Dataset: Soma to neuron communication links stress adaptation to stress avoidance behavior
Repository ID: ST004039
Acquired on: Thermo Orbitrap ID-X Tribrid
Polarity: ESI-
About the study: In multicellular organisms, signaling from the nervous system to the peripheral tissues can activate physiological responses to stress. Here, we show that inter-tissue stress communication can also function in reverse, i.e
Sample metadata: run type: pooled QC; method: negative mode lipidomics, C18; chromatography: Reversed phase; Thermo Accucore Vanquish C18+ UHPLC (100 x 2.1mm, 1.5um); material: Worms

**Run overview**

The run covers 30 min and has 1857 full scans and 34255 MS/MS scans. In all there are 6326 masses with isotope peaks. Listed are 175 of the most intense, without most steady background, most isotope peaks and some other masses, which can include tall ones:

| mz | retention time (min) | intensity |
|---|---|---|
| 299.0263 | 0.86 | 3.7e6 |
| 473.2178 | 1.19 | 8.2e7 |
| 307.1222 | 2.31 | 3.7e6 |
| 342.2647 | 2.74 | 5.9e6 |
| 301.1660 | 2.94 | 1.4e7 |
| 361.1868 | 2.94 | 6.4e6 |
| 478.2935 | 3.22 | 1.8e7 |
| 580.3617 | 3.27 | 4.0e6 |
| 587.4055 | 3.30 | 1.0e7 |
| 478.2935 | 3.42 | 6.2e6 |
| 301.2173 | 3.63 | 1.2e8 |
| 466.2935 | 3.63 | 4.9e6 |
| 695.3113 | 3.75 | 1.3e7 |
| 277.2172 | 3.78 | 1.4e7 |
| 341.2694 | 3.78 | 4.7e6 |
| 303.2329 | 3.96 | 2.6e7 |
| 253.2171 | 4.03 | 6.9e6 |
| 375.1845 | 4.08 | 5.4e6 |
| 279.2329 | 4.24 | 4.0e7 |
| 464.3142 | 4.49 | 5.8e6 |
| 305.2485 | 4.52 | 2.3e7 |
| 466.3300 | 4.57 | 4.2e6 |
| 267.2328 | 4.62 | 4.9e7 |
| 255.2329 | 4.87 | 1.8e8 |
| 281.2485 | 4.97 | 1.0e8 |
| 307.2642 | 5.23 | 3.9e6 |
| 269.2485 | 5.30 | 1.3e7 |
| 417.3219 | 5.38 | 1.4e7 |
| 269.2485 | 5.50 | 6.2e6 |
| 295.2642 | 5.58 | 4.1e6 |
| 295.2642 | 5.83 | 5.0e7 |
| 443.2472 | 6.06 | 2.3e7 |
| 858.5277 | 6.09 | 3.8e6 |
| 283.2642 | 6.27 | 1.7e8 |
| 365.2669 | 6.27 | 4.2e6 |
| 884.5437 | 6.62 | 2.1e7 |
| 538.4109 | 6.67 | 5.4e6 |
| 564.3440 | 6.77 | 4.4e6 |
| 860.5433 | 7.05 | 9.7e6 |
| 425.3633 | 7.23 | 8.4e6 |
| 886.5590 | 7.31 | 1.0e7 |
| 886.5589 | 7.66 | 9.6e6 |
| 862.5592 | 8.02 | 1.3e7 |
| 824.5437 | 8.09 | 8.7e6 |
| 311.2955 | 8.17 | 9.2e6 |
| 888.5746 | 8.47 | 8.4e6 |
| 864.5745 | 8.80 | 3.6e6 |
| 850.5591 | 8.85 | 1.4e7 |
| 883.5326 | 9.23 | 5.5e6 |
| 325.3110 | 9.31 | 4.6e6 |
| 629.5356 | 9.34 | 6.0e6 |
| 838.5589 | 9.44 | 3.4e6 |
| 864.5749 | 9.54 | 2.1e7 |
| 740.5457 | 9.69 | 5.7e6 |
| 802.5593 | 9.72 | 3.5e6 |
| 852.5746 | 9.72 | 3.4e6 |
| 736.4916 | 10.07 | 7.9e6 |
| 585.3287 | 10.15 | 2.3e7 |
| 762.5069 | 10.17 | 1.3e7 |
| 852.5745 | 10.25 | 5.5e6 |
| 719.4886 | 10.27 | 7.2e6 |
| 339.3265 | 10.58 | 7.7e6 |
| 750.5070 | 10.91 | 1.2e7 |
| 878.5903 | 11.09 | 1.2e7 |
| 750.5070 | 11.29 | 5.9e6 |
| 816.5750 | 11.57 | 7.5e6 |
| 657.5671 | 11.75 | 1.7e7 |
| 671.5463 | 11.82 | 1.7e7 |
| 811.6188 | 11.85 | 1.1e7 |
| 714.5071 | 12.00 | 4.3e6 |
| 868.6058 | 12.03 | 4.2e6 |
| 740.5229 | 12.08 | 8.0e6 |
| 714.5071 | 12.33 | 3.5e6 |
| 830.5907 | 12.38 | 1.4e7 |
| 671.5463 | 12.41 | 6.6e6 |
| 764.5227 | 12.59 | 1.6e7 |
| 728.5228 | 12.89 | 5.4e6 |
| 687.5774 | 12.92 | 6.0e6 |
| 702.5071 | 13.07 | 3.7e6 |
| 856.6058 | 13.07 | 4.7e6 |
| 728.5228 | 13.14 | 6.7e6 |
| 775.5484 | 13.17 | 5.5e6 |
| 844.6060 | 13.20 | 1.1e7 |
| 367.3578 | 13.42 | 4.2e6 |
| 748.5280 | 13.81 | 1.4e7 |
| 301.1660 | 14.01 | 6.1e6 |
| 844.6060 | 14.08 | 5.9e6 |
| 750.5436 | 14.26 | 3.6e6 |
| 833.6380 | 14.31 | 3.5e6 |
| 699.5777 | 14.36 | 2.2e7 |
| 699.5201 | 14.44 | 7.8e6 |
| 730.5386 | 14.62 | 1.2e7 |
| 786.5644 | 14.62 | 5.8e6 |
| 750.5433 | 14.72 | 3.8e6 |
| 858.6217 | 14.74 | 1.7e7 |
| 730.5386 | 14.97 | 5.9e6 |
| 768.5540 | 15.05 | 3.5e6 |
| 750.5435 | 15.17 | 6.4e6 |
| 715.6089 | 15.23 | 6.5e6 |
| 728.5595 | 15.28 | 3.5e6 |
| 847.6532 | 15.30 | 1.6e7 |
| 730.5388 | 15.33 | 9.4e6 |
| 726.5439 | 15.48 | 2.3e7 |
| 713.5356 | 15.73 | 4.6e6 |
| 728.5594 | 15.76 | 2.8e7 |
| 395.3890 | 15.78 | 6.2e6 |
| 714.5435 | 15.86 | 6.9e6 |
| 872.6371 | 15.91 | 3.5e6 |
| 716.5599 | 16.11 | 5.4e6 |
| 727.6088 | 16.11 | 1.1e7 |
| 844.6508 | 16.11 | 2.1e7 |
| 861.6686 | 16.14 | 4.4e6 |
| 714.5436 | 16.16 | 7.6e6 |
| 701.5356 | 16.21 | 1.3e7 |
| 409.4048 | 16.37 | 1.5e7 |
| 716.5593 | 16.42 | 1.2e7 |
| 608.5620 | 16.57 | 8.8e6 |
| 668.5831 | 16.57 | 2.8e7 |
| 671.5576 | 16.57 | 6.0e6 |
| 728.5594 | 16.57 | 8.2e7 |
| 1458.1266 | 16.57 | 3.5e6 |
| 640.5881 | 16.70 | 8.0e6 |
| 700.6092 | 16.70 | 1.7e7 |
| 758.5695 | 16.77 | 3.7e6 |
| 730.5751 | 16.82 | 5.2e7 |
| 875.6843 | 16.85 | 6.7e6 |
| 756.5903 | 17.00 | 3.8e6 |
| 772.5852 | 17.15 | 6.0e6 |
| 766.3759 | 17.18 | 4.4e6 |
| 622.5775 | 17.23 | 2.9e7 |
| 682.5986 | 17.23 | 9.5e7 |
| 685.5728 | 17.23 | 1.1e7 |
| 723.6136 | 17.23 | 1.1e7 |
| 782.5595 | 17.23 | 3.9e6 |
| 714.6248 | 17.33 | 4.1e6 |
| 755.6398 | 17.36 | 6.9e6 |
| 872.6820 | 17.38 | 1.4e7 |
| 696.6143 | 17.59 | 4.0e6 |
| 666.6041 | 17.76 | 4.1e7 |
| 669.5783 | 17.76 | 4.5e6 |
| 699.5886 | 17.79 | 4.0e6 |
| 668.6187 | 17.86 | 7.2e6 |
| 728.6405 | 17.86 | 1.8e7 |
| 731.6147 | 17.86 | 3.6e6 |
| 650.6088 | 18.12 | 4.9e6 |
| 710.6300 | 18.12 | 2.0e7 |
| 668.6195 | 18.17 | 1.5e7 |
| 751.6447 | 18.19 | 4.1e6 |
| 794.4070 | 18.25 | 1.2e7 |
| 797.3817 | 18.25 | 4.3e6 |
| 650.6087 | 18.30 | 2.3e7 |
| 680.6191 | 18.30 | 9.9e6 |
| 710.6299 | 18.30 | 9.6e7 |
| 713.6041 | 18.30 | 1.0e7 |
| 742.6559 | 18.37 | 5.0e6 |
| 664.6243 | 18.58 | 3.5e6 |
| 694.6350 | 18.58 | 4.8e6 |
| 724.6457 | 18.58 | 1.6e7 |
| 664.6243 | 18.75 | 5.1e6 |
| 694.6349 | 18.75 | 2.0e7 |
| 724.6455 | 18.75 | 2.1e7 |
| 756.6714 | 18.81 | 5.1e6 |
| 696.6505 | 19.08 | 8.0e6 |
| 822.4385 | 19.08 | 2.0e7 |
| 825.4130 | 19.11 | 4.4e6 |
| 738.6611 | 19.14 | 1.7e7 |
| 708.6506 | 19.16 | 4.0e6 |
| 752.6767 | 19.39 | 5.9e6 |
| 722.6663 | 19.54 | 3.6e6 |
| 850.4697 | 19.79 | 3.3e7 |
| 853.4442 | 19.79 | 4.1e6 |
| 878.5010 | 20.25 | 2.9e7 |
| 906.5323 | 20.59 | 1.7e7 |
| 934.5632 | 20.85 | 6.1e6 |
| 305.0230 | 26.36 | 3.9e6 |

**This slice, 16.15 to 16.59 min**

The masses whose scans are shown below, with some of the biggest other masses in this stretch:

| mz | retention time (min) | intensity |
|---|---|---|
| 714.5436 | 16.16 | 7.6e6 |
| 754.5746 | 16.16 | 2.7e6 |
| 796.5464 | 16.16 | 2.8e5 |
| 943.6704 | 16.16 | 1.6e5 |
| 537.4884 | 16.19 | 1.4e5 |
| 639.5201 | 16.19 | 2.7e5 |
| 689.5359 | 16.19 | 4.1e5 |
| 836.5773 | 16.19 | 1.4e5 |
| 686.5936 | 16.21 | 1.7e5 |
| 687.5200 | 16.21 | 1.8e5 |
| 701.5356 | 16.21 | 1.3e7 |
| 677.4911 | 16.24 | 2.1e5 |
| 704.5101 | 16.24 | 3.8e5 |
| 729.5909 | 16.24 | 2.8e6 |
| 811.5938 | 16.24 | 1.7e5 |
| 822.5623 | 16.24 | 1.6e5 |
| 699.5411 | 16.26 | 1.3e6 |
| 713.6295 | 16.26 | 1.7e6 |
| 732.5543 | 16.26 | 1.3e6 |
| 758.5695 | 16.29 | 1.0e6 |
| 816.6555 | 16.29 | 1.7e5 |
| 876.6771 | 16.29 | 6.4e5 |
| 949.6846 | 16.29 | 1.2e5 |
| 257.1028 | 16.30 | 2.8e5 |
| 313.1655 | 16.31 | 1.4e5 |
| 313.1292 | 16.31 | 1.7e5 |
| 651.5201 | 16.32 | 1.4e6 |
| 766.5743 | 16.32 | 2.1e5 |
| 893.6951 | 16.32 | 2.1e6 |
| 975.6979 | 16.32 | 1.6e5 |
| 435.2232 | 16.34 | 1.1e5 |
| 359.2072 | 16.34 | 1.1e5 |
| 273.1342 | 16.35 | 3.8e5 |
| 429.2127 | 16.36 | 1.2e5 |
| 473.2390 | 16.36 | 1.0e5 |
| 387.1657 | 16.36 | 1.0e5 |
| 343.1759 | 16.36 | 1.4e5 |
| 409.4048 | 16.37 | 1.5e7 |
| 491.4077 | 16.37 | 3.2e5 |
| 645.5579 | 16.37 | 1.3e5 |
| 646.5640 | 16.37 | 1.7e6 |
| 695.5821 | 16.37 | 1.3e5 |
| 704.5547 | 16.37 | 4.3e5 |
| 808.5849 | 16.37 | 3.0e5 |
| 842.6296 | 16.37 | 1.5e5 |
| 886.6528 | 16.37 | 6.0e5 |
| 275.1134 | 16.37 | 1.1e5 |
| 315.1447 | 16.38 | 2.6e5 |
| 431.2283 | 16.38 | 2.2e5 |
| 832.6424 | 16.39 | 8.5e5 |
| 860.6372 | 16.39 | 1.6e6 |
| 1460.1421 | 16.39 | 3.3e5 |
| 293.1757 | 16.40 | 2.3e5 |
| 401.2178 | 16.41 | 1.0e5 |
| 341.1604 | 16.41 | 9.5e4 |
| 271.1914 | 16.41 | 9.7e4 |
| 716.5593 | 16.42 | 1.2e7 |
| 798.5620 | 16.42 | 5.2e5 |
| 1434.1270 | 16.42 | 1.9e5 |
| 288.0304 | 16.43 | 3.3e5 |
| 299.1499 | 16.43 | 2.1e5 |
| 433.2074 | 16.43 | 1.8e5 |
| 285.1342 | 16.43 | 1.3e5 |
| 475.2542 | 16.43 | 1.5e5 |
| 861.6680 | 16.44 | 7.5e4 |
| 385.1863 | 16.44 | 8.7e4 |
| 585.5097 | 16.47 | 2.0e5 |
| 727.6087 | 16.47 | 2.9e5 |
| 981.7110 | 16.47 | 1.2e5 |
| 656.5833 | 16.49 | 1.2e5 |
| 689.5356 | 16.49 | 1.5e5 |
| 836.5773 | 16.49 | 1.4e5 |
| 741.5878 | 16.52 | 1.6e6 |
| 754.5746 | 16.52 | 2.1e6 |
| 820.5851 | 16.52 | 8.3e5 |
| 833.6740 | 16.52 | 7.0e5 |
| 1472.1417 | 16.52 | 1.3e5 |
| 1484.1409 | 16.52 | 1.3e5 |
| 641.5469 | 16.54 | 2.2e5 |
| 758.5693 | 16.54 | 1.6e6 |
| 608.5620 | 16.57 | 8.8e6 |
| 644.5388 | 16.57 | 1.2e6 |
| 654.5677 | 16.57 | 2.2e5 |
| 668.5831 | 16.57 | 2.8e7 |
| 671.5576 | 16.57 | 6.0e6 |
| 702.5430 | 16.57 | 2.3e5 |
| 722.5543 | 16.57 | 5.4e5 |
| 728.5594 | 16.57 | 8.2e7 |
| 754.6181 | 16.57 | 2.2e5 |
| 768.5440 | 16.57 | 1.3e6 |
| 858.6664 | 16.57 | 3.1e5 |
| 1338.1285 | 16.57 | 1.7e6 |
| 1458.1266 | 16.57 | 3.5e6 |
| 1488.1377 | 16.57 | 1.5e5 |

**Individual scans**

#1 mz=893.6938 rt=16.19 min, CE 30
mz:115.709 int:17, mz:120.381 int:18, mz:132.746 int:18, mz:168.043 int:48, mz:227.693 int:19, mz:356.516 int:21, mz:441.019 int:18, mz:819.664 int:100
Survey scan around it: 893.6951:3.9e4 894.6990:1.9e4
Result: Composition C48H98N2O10P-; not identified further. A better scan would help confirm this.

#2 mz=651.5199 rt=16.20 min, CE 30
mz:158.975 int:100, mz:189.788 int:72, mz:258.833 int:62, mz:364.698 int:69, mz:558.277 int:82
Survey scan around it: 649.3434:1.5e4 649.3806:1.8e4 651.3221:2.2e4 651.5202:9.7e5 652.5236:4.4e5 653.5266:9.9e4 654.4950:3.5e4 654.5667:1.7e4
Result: Likely inorganic or metal-containing ion.

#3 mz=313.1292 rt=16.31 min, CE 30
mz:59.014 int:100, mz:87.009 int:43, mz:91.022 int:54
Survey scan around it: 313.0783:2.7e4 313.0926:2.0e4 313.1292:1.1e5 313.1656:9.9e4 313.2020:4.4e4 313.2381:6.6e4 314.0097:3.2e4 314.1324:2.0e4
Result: Ion formula probably C15H21O7-. Another ion of the same compound would help confirm this. The spectrum may be mixed.
Assigned peaks: 87.009 = C3H3O3-; 59.014 = C2H3O2-

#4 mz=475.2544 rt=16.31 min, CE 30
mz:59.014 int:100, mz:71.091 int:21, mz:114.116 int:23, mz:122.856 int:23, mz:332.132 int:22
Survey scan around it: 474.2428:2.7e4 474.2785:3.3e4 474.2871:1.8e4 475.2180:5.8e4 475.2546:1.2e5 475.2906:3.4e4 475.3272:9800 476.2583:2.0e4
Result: Ion formula probably C23H39O10-. A better scan would help confirm this. The spectrum may be mixed.
Assigned peaks: 59.014 = C2H3O2-

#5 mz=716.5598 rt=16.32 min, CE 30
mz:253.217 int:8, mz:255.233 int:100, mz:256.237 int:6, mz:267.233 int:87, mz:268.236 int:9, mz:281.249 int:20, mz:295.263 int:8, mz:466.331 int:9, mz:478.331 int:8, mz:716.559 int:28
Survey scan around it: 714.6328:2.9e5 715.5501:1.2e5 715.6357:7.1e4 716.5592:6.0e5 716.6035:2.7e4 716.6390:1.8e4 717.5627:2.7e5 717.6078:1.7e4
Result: A weak lead: PC O-32:1, C40H80NO7P, [M-H]-.
Assigned peaks: 716.559 = precursor; 478.331 = C24H49NO6P-; 466.331 = C23H49NO6P-; 295.263 = C19H35O2-; 281.249 = C18H33O2-; 267.233 = C17H31O2-; 255.233 = C16H31O2-; 253.217 = C16H29O2-

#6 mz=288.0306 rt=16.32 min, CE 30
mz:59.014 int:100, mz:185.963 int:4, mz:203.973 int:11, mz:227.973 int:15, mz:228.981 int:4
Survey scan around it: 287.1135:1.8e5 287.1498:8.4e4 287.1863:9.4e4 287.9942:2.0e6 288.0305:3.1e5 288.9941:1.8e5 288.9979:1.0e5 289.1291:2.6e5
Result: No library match. Tentative formulas, best first: C11H12Cl2N3O2-, score 0.79. The first would be C11H13Cl2N3O2 as [M-H]-. If C11H12Cl2N3O2-: peaks explained: 227.973 C8H4Cl2N3O-, 203.973 C6H4Cl2N3O-, 59.014 C2H3O2-. The spectrum may be mixed.

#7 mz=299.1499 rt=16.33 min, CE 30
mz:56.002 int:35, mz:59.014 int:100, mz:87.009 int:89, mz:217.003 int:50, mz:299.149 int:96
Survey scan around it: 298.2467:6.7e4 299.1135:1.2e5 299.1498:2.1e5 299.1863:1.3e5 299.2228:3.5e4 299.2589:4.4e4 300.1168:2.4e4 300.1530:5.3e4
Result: Ion formula probably C15H23O6-. A better scan would help confirm this. The spectrum may be mixed.
Assigned peaks: 299.149 = precursor; 87.009 = C3H3O3-; 59.014 = C2H3O2-

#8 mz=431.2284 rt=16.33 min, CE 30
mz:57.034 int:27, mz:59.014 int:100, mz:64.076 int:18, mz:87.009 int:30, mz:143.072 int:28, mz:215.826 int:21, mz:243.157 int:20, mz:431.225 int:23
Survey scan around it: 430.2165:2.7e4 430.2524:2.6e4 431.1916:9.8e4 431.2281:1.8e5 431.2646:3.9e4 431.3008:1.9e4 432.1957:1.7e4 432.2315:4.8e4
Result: Composition C21H35O9-; not identified further.
Assigned peaks: 431.225 = precursor; 143.072 = C7H11O3-; 87.009 = C3H3O3-; 59.014 = C2H3O2-; 57.034 = C3H5O-

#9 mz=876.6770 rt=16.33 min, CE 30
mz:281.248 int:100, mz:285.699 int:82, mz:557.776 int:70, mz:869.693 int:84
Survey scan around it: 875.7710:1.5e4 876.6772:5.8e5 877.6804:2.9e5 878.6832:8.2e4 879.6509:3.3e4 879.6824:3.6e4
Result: Composition C48H94NO12-; not identified further. A better scan would help confirm this. Much of the strong signal is not assigned to this ion.

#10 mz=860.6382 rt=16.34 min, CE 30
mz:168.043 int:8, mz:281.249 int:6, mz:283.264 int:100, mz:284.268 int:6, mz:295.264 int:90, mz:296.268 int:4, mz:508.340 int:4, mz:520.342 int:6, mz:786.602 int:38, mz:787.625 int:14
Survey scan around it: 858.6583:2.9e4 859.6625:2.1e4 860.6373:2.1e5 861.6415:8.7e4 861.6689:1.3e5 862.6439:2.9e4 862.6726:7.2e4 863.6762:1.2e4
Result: The fragments point to phosphatidylcholine: PC 18:0_19:1, C45H88NO8P, [M+CH3COO]-.
Assigned peaks: 786.602 = C44H85NO8P- loss of C3H6O2; 520.342 = C26H51NO7P-; 508.340 = C25H51NO7P-; 295.264 = C19H35O2-; 283.264 = C18H35O2-; 281.249 = C18H33O2-; 168.043 = C4H11NO4P-

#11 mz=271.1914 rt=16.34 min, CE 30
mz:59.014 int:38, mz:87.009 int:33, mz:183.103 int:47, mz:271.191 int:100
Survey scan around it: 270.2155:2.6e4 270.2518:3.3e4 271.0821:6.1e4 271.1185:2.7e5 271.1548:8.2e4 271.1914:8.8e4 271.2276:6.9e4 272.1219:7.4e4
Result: Composition C15H27O4-; not identified further.
Assigned peaks: 271.191 = precursor; 183.103 = C10H15O3- loss of C5H12O; 87.009 = C3H3O3-; 59.014 = C2H3O2-

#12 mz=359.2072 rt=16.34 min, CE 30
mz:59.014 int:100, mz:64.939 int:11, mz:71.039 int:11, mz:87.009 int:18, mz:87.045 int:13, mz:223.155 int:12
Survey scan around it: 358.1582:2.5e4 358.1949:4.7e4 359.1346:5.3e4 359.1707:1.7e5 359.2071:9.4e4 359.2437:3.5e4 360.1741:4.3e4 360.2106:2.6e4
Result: Composition C18H31O7-; not identified further.
Assigned peaks: 223.155 = C10H23O5-; 87.045 = C4H7O2-; 87.009 = C3H3O3-; 59.014 = C2H3O2-

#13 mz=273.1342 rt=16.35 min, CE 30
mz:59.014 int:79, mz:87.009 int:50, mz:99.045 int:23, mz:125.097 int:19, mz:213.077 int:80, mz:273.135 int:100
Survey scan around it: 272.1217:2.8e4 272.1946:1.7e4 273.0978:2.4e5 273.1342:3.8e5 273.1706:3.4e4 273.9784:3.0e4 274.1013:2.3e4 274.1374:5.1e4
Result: Composition C13H21O6-; not identified further.
Assigned peaks: 273.135 = precursor; 213.077 = C10H13O5- loss of C3H8O; 125.097 = C8H13O-; 99.045 = C5H7O2-; 87.009 = C3H3O3-; 59.014 = C2H3O2-

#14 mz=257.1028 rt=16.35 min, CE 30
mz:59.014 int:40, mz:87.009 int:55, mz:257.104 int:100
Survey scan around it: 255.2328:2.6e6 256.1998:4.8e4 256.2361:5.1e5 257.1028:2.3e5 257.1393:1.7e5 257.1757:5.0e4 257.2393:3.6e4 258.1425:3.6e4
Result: Ion C12H17O6-, likely [M-H]- of C12H18O6; structure open. A better scan would help confirm this. The spectrum may be mixed.
Assigned peaks: 257.104 = precursor; 87.009 = C3H3O3-; 59.014 = C2H3O2-

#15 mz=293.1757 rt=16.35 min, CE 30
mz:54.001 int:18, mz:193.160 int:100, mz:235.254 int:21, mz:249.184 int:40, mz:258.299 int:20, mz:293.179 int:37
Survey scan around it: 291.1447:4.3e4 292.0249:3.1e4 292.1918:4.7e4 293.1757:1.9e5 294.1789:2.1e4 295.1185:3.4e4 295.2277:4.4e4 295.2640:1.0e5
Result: Ion C17H25O4-, likely [M-H]- of C17H26O4; structure open.
Ranked candidates for C17H26O4 [M-H]-: CC(C(=O)O)C(=O)OC1(C(C)C)C2CC3CC(C2)CC1C3 (0.09); CC(C(=O)O)C(=O)OC1(C(C)C)CC2CC1C1CCCC21 (0.05); something else (0.86)
Assigned peaks: 293.179 = precursor; 193.160 = C13H21O-

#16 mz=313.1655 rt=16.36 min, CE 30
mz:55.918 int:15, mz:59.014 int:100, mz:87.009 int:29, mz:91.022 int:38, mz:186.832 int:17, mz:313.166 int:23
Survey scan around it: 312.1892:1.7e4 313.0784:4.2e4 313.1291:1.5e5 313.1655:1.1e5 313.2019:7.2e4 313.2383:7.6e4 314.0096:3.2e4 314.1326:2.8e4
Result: Ion formula probably C16H25O6-. The spectrum may be mixed.
Assigned peaks: 313.166 = precursor; 87.009 = C3H3O3-; 59.014 = C2H3O2-

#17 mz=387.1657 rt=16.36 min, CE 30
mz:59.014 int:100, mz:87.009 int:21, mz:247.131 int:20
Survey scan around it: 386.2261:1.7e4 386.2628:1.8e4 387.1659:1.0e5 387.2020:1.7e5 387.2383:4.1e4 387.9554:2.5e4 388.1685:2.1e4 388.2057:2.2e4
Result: Composition C18H27O9-; not identified further.
Assigned peaks: 87.009 = C3H3O3-; 59.014 = C2H3O2-

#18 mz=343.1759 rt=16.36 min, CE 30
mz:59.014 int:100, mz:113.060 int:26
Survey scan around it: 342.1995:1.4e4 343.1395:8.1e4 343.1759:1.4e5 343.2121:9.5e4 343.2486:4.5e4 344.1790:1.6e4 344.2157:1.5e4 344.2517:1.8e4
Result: Composition C17H27O7-; not identified further.
Assigned peaks: 113.060 = C6H9O2-; 59.014 = C2H3O2-

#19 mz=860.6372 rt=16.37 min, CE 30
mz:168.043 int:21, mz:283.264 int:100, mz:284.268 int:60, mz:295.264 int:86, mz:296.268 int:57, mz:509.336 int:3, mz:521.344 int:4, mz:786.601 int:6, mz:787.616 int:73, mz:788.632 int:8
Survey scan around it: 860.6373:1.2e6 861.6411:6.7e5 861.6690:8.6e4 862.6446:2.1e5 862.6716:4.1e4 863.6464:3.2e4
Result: PC 18:0_19:1, C45H88NO8P, [M+CH3COO]-; phosphatidylcholine by its class-specific fragments.
Assigned peaks: 786.601 = C44H85NO8P- loss of C3H6O2; 295.264 = C19H35O2-; 283.264 = C18H35O2-; 168.043 = C4H11NO4P-

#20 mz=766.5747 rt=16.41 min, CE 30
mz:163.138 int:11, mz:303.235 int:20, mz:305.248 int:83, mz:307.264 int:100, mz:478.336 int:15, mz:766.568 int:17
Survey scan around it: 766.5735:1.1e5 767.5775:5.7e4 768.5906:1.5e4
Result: Ion formula probably C44H81NO7P-. Likely class: Glycerophospholipids.
Assigned peaks: 766.568 = precursor; 307.264 = C20H35O2-; 305.248 = C20H33O2-

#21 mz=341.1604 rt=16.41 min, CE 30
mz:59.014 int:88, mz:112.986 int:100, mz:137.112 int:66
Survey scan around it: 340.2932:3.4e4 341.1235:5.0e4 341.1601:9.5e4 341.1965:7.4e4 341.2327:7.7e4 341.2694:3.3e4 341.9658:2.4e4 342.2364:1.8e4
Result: Composition C17H25O7-; not identified further. A better scan would help confirm this. The spectrum may be mixed.

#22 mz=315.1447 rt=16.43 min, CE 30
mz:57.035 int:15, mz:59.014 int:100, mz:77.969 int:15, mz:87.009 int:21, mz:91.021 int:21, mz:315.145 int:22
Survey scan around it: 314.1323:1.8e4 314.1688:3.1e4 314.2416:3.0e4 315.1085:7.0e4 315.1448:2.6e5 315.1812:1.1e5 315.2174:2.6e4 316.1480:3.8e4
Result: Composition C15H23O7-; not identified further. A better scan would help confirm this.
Assigned peaks: 315.145 = precursor; 87.009 = C3H3O3-; 59.014 = C2H3O2-; 57.035 = C3H5O-

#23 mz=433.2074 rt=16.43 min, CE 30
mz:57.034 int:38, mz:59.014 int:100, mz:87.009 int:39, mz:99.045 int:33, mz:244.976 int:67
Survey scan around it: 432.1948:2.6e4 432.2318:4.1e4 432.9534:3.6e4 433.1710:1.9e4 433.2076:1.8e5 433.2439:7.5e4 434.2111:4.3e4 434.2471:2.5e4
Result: Ion formula probably C20H33O10-. A better scan would help confirm this.
Assigned peaks: 99.045 = C5H7O2-; 87.009 = C3H3O3-; 59.014 = C2H3O2-; 57.034 = C3H5O-

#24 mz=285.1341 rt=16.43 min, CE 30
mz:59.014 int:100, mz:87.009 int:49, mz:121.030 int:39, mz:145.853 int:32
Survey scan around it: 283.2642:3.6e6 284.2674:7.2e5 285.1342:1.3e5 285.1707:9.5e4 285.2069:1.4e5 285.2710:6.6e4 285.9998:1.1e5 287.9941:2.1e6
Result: Ion C14H21O6-, likely [M-H]- of C14H22O6; structure open. The spectrum may be mixed.
Assigned peaks: 121.030 = C7H5O2-; 87.009 = C3H3O3-; 59.014 = C2H3O2-

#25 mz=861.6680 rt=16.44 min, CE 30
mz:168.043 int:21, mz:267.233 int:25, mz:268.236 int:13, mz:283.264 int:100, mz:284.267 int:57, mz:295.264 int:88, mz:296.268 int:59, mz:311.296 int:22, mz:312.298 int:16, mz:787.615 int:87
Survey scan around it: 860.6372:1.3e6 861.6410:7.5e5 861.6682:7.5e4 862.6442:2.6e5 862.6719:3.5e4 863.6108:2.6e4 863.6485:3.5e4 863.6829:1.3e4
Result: Ion C47H94N2O9P-, likely [M+CH3COO]- of C45H91N2O7P; structure open. A better scan would help confirm this. The spectrum may be mixed.
Assigned peaks: 311.296 = C20H39O2-; 295.264 = C19H35O2-; 283.264 = C18H35O2-; 267.233 = C17H31O2-; 168.043 = C4H11NO4P-

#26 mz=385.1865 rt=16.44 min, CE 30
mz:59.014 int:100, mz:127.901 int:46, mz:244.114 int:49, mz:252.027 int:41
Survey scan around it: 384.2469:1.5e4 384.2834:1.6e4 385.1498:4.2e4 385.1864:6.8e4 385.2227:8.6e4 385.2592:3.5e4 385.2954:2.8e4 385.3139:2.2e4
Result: Ion formula probably C19H29O8-. A better scan would help confirm this. The spectrum may be mixed.

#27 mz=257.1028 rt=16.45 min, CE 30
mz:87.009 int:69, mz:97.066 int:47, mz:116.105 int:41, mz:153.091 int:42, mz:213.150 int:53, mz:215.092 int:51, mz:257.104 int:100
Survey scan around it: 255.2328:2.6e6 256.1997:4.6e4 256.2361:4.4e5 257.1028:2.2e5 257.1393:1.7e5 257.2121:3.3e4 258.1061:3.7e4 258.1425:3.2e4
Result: Ion formula probably C12H17O6-. The spectrum may be mixed.
Assigned peaks: 257.104 = precursor; 215.092 = C10H15O5- loss of C2H2O; 153.091 = C9H13O2-; 97.066 = C6H9O-; 87.009 = C3H3O3-

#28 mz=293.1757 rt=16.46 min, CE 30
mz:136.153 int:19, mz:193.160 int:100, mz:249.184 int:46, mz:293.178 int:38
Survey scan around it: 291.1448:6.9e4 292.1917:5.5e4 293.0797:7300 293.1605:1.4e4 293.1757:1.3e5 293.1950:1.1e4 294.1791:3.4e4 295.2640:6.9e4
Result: Ion C17H25O4-, likely [M-H]- of C17H26O4; structure open.
Assigned peaks: 293.178 = precursor; 193.160 = C13H21O-

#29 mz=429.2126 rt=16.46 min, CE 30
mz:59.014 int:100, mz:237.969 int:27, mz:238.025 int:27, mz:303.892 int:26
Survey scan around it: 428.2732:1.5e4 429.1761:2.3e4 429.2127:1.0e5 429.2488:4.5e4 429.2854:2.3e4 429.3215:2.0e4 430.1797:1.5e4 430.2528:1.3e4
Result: Ion formula probably C21H33O9-. A better scan would help confirm this. The spectrum may be mixed.
Assigned peaks: 59.014 = C2H3O2-

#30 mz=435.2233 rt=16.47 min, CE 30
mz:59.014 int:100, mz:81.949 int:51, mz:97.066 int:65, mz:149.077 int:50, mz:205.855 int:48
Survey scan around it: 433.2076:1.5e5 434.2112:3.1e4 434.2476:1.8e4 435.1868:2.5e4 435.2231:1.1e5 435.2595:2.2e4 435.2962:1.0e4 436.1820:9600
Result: Composition C20H35O10-; not identified further. A better scan would help confirm this.
Assigned peaks: 97.066 = C6H9O-; 59.014 = C2H3O2-

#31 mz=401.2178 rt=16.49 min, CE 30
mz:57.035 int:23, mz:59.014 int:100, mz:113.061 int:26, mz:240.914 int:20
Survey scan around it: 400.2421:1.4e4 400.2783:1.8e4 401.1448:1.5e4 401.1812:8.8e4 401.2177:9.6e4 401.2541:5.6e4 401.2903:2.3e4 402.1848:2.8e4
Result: Ion formula probably C20H33O8-. The spectrum may be mixed.
Assigned peaks: 113.061 = C6H9O2-; 59.014 = C2H3O2-; 57.035 = C3H5O-

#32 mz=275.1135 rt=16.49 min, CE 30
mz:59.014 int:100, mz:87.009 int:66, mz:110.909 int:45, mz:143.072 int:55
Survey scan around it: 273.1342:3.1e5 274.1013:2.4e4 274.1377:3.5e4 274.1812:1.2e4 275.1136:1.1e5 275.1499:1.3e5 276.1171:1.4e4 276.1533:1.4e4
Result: Ion formula probably C12H19O7-. The spectrum may be mixed.
Assigned peaks: 143.072 = C7H11O3-; 87.009 = C3H3O3-; 59.014 = C2H3O2-

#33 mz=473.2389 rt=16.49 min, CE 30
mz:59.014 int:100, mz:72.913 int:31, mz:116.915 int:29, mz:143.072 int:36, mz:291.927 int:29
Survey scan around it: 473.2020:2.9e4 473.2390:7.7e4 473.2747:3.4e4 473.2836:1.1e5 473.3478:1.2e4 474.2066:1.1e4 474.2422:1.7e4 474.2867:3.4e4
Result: Ion formula probably C23H37O10-. A better scan would help confirm this. The spectrum may be mixed.
Assigned peaks: 143.072 = C7H11O3-; 59.014 = C2H3O2-

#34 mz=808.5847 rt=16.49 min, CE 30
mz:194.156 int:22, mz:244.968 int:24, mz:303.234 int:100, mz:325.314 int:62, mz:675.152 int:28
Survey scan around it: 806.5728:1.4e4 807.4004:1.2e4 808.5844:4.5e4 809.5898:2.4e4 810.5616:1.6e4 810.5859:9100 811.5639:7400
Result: Ion formula probably C46H83NO8P-.

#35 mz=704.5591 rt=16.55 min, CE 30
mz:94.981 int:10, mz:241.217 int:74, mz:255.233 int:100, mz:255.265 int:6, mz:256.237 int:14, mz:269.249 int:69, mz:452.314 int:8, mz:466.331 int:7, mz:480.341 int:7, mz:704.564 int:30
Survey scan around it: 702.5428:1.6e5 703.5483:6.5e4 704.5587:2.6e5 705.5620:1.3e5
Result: Ion C39H79NO7P-, likely [M-H]- of C39H80NO7P; structure open. Likely class: Glycerophospholipids.
Assigned peaks: 704.564 = precursor; 466.331 = C23H49NO6P-; 452.314 = C22H47NO6P-; 269.249 = C17H33O2-; 255.233 = C16H31O2-; 241.217 = C15H29O2-

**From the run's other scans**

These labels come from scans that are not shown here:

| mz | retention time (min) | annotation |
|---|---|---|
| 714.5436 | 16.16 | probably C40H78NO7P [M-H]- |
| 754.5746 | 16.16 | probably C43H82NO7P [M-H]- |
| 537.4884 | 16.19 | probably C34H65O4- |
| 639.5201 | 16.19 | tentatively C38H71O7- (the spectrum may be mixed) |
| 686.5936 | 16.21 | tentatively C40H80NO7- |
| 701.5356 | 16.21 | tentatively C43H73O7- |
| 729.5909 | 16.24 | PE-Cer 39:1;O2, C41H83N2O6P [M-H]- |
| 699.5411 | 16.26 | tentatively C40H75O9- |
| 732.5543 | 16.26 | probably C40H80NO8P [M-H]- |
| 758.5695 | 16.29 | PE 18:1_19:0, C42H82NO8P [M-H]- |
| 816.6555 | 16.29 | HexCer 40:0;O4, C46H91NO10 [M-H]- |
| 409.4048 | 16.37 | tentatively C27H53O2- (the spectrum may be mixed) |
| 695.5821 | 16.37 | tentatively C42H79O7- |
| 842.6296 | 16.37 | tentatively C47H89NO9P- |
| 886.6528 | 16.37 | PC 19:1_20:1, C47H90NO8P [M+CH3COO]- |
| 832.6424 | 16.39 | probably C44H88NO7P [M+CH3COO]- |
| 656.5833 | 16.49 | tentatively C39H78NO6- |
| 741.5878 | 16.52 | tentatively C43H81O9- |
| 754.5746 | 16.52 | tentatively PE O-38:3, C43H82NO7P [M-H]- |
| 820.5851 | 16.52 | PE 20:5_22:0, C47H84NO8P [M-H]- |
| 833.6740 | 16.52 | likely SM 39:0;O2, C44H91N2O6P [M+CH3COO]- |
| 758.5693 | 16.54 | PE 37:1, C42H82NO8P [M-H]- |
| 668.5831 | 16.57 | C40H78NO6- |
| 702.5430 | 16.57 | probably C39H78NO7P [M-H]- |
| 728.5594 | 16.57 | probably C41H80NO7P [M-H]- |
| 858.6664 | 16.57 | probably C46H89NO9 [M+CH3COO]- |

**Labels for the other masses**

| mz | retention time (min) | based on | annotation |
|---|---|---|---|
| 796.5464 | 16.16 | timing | probably [M-H+CH3COONa]- of the molecule that gives 714.5436 (C40H78NO7P) |
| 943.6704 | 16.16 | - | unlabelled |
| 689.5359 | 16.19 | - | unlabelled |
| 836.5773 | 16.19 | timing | probably [M-H+CH3COONa]- of the molecule that gives 754.5746 (C43H82NO7P) |
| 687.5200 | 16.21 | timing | probably [M+HCOO]- of the molecule that gives 701.5356 (tentatively C41H70O5) |
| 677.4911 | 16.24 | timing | probably [M+Cl]- of the molecule that gives 701.5356 (tentatively C41H70O5) |
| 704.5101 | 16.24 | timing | probably [M+NO3]- of the molecule that gives 701.5356 (tentatively C41H70O5) |
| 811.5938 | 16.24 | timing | probably [M-H+CH3COONa]- of the molecule that gives 729.5909 (PE-Cer 39:1;O2) |
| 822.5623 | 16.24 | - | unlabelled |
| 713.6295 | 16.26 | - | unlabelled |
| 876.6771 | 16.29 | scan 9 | probably C48H94NO12- (the spectrum may be mixed) |
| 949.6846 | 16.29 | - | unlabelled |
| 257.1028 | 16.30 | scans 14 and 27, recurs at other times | probably C12H18O6 [M-H]- (the spectrum may be mixed) (perhaps background, or a peak's tail) |
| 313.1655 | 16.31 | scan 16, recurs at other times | tentatively C16H25O6- (the spectrum may be mixed) (perhaps background, or a peak's tail) |
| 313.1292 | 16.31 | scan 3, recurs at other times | tentatively C15H21O7- (the spectrum may be mixed) (perhaps background, or a peak's tail) |
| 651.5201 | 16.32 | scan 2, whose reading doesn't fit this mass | unlabelled |
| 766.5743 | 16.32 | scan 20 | tentatively C44H81NO7P- |
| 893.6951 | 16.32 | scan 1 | probably C48H98N2O10P- |
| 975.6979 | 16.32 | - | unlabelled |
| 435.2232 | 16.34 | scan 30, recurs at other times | probably C20H35O10- (perhaps background, or a peak's tail) |
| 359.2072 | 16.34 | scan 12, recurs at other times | C18H31O7- (perhaps background, or a peak's tail) |
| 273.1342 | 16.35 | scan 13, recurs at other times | C13H21O6- (perhaps background, or a peak's tail) |
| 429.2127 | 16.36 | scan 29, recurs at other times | tentatively C21H33O9- (the spectrum may be mixed) (perhaps background, or a peak's tail) |
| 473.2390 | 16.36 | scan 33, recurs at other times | tentatively C23H37O10- (the spectrum may be mixed) (perhaps background, or a peak's tail) |
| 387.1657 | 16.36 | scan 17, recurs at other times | C18H27O9- (perhaps background, or a peak's tail) |
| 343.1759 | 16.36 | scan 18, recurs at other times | C17H27O7- (perhaps background, or a peak's tail) |
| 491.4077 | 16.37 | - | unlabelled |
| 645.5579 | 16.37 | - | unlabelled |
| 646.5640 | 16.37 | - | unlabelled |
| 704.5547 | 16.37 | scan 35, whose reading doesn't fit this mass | unlabelled |
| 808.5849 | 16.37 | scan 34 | tentatively C46H83NO8P- |
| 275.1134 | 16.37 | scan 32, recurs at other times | tentatively C12H19O7- (the spectrum may be mixed) (perhaps background, or a peak's tail) |
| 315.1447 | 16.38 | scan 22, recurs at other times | probably C15H23O7- (perhaps background, or a peak's tail) |
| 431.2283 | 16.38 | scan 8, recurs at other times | C21H35O9- (perhaps background, or a peak's tail) |
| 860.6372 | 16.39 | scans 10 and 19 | PC 18:0_19:1, C45H88NO8P [M+CH3COO]- |
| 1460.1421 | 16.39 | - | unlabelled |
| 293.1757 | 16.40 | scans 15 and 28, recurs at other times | probably C17H26O4 [M-H]- (perhaps background, or a peak's tail) |
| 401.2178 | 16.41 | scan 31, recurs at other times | tentatively C20H33O8- (the spectrum may be mixed) (perhaps background, or a peak's tail) |
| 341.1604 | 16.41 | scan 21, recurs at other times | probably C17H25O7- (the spectrum may be mixed) (perhaps background, or a peak's tail) |
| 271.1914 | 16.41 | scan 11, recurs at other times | C15H27O4- (perhaps background, or a peak's tail) |
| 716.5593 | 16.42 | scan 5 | tentatively PC O-32:1, C40H80NO7P [M-H]- |
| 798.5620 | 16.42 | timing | probably [M-H+CH3COONa]- of the molecule that gives 716.5593 (tentatively PC O-32:1) |
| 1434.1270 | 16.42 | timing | probably [2M-H]- of the molecule that gives 716.5593 (tentatively PC O-32:1) |
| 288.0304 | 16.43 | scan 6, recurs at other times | unlabelled (perhaps background, or a peak's tail) |
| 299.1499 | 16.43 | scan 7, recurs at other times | tentatively C15H23O6- (the spectrum may be mixed) (perhaps background, or a peak's tail) |
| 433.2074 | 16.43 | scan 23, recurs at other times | tentatively C20H33O10- (perhaps background, or a peak's tail) |
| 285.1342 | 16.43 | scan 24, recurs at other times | probably C14H22O6 [M-H]- (the spectrum may be mixed) (perhaps background, or a peak's tail) |
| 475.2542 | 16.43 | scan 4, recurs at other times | tentatively C23H39O10- (the spectrum may be mixed) (perhaps background, or a peak's tail) |
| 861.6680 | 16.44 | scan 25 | probably C45H91N2O7P [M+CH3COO]- (the spectrum may be mixed) |
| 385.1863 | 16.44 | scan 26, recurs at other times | tentatively C19H29O8- (the spectrum may be mixed) (perhaps background, or a peak's tail) |
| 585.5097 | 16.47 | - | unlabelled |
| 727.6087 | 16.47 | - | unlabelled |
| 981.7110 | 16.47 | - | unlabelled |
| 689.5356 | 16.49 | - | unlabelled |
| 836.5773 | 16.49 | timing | probably [M-H+CH3COONa]- of the molecule that gives 754.5746 (tentatively PE O-38:3) |
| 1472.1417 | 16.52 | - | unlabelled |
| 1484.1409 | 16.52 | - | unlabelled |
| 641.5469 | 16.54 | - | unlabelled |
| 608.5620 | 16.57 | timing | probably [M-H]- of the molecule that gives 668.5831 (C38H75NO4) |
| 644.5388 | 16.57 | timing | probably [M+Cl]- of the molecule that gives 668.5831 (C38H75NO4) |
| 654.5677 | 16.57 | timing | probably [M+HCOO]- of the molecule that gives 668.5831 (C38H75NO4) |
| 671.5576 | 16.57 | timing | probably [M+NO3]- of the molecule that gives 668.5831 (C38H75NO4) |
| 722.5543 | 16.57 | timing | probably [M+CF3COO]- of the molecule that gives 668.5831 (C38H75NO4) |
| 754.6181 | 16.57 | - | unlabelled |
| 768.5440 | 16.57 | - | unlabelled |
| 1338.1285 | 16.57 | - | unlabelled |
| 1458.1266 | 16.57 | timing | probably [2M-H]- of the molecule that gives 728.5594 (C41H80NO7P) |
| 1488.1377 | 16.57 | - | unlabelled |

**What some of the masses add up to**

- At 16.16 min, 2 masses probably come from one molecule, C40H78NO7P: 714.5436 [M-H]- and 796.5464 [M-H+CH3COONa]-.
- At 16.16 min, 2 masses probably come from one molecule, C43H82NO7P: 754.5746 [M-H]- and 836.5773 [M-H+CH3COONa]-.
- At 16.21 min, 4 masses probably come from one molecule, C41H70O5: 701.5356 [M+CH3COO]-, 687.5200 [M+HCOO]-, 677.4911 [M+Cl]- and 704.5101 [M+NO3]-.
- At 16.24 min, 2 masses probably come from one molecule, PE-Cer 39:1;O2 (C41H83N2O6P): 729.5909 [M-H]- and 811.5938 [M-H+CH3COONa]-.
- At 16.42 min, 3 masses probably come from one molecule, tentatively PC O-32:1 (C40H80NO7P): 716.5593 [M-H]-, 798.5620 [M-H+CH3COONa]- and 1434.1270 [2M-H]-.
- At 16.52 min, 2 masses probably come from one molecule, tentatively PE O-38:3 (C43H82NO7P): 754.5746 [M-H]- and 836.5773 [M-H+CH3COONa]-.
- At 16.57 min, 2 masses probably come from one molecule, C41H80NO7P: 728.5594 [M-H]- and 1458.1266 [2M-H]-.
- At 16.57 min, 6 masses probably come from one molecule, C38H75NO4: 668.5831 [M+CH3COO]-, 608.5620 [M-H]-, 654.5677 [M+HCOO]-, 644.5388 [M+Cl]-, 671.5576 [M+NO3]- and 722.5543 [M+CF3COO]-.